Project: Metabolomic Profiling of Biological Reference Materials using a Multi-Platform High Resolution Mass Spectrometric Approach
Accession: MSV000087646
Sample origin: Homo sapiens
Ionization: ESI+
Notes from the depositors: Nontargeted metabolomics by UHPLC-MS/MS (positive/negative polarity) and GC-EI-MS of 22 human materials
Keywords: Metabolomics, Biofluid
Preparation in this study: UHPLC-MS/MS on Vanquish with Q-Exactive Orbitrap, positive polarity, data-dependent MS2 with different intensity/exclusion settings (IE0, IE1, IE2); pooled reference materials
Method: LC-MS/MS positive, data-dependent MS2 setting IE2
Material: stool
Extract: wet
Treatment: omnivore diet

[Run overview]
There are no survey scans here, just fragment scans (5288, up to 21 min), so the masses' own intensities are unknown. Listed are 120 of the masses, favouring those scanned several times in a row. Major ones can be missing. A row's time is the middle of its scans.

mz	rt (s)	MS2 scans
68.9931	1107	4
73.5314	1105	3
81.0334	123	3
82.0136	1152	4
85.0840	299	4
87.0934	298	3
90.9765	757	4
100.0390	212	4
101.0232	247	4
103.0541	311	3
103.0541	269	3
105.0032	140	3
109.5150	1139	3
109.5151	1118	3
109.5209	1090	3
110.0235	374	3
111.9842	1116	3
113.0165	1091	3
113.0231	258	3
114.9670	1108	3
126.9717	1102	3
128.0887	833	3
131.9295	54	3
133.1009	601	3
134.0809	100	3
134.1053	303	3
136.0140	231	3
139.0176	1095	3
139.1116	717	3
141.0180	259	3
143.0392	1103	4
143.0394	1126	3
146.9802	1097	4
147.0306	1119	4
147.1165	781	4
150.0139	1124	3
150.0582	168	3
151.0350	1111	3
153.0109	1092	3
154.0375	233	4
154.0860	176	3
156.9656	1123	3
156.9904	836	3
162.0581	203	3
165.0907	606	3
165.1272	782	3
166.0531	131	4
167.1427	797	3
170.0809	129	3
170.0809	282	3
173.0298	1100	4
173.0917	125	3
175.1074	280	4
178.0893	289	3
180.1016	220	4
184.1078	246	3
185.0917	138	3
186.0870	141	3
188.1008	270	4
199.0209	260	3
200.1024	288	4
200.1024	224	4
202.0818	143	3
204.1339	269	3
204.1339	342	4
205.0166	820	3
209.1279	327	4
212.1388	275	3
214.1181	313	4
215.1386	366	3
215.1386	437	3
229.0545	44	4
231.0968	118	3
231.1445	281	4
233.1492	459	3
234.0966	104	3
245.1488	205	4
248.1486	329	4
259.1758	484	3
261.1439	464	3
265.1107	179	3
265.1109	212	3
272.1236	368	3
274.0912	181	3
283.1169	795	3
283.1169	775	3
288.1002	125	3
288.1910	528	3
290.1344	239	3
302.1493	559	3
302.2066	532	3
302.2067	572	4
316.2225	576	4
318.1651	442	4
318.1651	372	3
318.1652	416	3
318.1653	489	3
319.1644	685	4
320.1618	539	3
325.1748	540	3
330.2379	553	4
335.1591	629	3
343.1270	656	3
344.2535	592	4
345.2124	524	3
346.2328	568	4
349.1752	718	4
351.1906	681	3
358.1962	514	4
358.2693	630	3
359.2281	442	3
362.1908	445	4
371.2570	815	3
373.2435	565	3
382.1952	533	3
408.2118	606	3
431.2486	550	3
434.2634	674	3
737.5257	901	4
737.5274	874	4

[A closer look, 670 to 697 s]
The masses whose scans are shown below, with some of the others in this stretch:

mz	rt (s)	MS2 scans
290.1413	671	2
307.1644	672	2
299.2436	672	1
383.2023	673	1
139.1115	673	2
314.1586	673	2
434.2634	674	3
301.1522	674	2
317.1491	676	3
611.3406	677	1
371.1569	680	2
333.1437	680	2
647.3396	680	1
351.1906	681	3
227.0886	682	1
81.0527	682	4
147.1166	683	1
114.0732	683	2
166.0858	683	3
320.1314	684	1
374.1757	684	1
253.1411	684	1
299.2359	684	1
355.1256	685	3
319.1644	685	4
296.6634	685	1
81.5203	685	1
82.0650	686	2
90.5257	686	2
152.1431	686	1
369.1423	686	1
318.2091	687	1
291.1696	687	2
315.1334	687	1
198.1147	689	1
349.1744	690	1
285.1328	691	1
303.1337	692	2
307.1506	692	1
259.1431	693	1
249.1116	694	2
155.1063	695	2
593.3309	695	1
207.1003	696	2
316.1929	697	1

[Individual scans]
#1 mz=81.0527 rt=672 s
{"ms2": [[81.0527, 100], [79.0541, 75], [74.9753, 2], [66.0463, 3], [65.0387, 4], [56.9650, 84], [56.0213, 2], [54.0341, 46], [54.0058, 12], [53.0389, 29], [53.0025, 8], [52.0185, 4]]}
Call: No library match. No formula scored well.

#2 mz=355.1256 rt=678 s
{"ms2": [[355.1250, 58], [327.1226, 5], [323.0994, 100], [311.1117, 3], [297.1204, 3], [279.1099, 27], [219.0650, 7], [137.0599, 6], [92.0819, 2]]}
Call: Best ion formula, uncertain: C17H20N2NaO5+.
Peak formulas, by exact mass: 355.1250 precursor; 323.0994 C16H16N2NaO4+ (CH4O lost); 279.1099 C15H16N2NaO2+ (C2H4O3 lost); 219.0650 C12H11O4+; 137.0599 C8H9O2+

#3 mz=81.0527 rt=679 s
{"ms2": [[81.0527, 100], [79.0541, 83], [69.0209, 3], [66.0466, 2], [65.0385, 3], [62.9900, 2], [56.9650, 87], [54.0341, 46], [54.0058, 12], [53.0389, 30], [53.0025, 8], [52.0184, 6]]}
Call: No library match. No formula scored well.

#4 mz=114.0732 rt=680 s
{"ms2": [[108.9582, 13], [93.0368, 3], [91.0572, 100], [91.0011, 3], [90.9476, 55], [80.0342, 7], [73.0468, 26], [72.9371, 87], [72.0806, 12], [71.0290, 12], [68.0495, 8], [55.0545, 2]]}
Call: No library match. No formula scored well.

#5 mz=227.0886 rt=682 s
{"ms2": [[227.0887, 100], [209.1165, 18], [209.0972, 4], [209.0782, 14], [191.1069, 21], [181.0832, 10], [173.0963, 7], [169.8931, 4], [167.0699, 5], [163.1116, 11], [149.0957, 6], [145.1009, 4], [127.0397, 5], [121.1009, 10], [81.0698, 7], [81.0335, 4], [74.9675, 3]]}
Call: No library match. No formula scored well. Losses from the precursor: H2O to 209.0782, CH2O2 to 181.0832. Small ions: 81.0698 C6H9+.

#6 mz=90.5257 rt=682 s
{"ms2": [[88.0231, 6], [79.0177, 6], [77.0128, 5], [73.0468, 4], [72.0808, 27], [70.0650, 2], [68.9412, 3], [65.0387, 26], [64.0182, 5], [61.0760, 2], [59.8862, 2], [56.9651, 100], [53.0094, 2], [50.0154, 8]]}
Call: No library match. No formula scored well.

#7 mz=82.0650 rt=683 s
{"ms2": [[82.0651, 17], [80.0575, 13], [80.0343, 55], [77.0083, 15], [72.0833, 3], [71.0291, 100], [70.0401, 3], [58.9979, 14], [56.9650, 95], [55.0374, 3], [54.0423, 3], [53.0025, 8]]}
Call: The ion is C5H8N+. This ion alone may not settle the call. Some main peaks are unassigned, so the spectrum may be mixed.

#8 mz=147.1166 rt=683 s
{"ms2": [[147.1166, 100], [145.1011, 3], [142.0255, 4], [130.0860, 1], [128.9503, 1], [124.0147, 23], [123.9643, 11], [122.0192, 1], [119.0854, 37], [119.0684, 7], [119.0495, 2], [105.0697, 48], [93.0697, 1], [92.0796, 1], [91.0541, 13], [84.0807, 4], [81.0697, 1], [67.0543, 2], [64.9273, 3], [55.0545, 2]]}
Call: The ion is C11H15+. A better scan would help confirm this.
Peak formulas, by exact mass: 147.1166 precursor; 119.0854 C9H11+ (C2H4 lost); 105.0697 C8H9+ (C3H6 lost); 91.0541 C7H7+ (C4H8 lost)

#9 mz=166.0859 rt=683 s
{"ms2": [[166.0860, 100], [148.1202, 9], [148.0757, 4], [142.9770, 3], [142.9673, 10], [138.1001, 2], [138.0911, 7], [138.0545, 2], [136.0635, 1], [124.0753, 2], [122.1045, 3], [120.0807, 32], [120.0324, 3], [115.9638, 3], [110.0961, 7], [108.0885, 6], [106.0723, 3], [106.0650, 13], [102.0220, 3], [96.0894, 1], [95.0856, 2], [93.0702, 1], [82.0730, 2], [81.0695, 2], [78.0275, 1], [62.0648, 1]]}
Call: C9H12NO2+; most likely C9H11NO2 as [M+H]+. No structure assigned.
Peak formulas, by exact mass: 166.0860 precursor; 148.0757 C9H10NO+ (H2O lost); 138.0911 C8H12NO+ (CO lost); 138.0545 C7H8NO2+ (C2H4 lost); 124.0753 C7H10NO+ (C2H2O lost); 120.0807 C8H10N+ (CH2O2 lost); 110.0961 C7H12N+ (C2O2 lost); 106.0650 C7H8N+ (C2H4O2 lost); 95.0856 C7H11+ (C2HNO2 lost); 93.0702 C7H9+ (C2H3NO2 lost); 81.0695 C6H9+ (C3H3NO2 lost)

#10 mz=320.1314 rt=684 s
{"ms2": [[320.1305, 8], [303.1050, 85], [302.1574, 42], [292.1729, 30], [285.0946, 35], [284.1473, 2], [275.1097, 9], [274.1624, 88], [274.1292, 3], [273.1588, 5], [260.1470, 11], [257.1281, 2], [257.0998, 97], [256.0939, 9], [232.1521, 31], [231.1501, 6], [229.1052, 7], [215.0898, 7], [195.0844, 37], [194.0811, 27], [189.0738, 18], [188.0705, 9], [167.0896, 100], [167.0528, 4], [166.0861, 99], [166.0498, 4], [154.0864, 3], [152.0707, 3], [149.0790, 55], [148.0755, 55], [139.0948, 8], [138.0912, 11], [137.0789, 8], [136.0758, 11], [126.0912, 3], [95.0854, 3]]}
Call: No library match. No formula scored well. Losses from the precursor: NH3 to 303.1050, H2O + NH3 to 285.0946. Small ions: 166.0861 C9H12NO2+, 138.0912 C8H12NO+, 136.0758 C8H10NO+.

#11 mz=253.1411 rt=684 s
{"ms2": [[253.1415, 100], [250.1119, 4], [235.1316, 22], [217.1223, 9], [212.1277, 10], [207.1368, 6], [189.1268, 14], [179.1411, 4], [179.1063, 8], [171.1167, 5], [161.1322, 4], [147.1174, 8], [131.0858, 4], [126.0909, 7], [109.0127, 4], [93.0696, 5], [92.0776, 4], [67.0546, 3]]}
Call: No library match. No formula scored well. Losses from the precursor: H2O to 235.1316, CH2O2 to 207.1368, C2H2O3 to 179.1411. Small ions: 67.0546 C5H7+.

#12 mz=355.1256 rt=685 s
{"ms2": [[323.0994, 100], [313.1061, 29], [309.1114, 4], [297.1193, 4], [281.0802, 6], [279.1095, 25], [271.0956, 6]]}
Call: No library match. Tentative formulas, best first: C17H20N2NaO5+, score 0.24. Losses from the precursor: CH4O to 323.0994.

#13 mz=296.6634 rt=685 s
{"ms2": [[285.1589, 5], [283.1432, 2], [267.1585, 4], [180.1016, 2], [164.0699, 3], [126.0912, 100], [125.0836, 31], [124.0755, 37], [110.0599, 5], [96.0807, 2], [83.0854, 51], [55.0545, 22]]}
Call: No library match. No formula scored well. Small ions: 83.0854 C6H11+, 55.0545 C4H7+.

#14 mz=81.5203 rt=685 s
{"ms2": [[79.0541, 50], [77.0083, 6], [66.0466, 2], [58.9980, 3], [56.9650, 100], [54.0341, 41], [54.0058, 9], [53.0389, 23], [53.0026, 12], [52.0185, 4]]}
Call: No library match. No formula scored well.

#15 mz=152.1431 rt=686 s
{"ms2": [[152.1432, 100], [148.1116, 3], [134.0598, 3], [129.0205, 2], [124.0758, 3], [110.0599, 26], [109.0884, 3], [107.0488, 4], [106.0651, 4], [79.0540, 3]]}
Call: Best ion formula, uncertain: C10H18N+.

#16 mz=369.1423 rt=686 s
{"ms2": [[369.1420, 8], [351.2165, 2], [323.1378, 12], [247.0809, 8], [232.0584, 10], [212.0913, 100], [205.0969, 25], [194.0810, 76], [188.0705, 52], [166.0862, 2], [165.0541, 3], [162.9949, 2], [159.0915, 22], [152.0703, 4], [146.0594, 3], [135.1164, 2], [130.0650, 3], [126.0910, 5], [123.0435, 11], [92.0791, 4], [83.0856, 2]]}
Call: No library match. No formula scored well. Losses from the precursor: CH2O2 to 323.1378. Small ions: 159.0915 C10H11N2+, 126.0910 C7H12NO+, 123.0435 C7H7O2+.

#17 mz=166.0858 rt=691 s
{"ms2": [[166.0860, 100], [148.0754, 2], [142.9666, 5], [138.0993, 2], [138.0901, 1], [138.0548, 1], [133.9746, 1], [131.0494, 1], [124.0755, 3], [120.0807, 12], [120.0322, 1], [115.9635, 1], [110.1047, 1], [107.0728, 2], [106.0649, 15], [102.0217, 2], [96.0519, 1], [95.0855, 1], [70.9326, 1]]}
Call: The ion is C9H12NO2+.
Peak formulas, by exact mass: 166.0860 precursor; 148.0754 C9H10NO+ (H2O lost); 138.0548 C7H8NO2+ (C2H4 lost); 131.0494 C9H7O+ (H2O + NH3 lost); 124.0755 C7H10NO+ (C2H2O lost); 120.0807 C8H10N+ (CH2O2 lost); 107.0728 C7H9N+•; 106.0649 C7H8N+ (C2H4O2 lost); 95.0855 C7H11+ (C2HNO2 lost)

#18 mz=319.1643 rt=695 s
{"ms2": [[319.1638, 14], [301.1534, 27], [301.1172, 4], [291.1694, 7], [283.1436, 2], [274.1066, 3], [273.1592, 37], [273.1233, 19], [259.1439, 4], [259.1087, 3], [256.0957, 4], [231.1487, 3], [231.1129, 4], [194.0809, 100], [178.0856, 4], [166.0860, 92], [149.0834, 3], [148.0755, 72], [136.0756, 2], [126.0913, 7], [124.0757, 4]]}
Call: The ion is C17H23N2O4+.
Peak formulas, by exact mass: 319.1638 precursor; 301.1534 C17H21N2O3+ (H2O lost); 291.1694 C16H23N2O3+ (CO lost); 273.1592 C16H21N2O2+ (CH2O2 lost); 273.1233 C15H17N2O3+ (C2H6O lost); 259.1439 C15H19N2O2+ (C2H4O2 lost); 194.0809 C10H12NO3+; 166.0860 C9H12NO2+; 148.0755 C9H10NO+; 126.0913 C7H12NO+; 124.0757 C7H10NO+

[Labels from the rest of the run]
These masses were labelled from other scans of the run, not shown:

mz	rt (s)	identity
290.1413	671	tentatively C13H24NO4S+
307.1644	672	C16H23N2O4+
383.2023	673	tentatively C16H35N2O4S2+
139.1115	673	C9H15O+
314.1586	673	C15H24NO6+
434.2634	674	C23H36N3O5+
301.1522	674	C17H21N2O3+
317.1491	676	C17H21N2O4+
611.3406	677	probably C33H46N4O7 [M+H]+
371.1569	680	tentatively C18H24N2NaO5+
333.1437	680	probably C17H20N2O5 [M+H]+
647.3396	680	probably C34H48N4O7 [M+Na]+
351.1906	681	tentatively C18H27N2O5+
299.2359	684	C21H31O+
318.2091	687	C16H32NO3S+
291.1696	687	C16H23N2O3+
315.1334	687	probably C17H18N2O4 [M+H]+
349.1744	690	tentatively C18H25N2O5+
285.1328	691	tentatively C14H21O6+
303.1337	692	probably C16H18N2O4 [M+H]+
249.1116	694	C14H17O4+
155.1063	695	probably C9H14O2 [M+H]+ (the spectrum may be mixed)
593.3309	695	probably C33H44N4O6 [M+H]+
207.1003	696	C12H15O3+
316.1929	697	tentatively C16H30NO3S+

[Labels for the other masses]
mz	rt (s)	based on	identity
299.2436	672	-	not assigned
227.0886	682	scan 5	not assigned
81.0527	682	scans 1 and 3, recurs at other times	not assigned (perhaps background, or a peak's tail)
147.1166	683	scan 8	probably C11H15+
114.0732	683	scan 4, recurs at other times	not assigned (perhaps background, or a peak's tail)
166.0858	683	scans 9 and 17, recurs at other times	probably C9H11NO2 [M+H]+ (perhaps background, or a peak's tail)
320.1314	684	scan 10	not assigned
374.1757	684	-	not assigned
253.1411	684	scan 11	not assigned
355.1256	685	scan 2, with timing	probably [M+Na]+ of the molecule that gives 333.1437 (C17H20N2O5)
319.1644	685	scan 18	C17H23N2O4+
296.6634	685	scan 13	not assigned
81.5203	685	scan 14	not assigned
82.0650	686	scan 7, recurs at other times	probably C5H8N+ (the spectrum may be mixed) (perhaps background, or a peak's tail)
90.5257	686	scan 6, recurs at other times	not assigned (perhaps background, or a peak's tail)
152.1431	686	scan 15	tentatively C10H18N+
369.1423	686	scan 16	not assigned
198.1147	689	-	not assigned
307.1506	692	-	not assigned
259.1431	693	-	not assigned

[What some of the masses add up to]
- At 680 s, 2 masses probably come from one molecule, C17H20N2O5: 333.1437 [M+H]+ and 355.1256 [M+Na]+.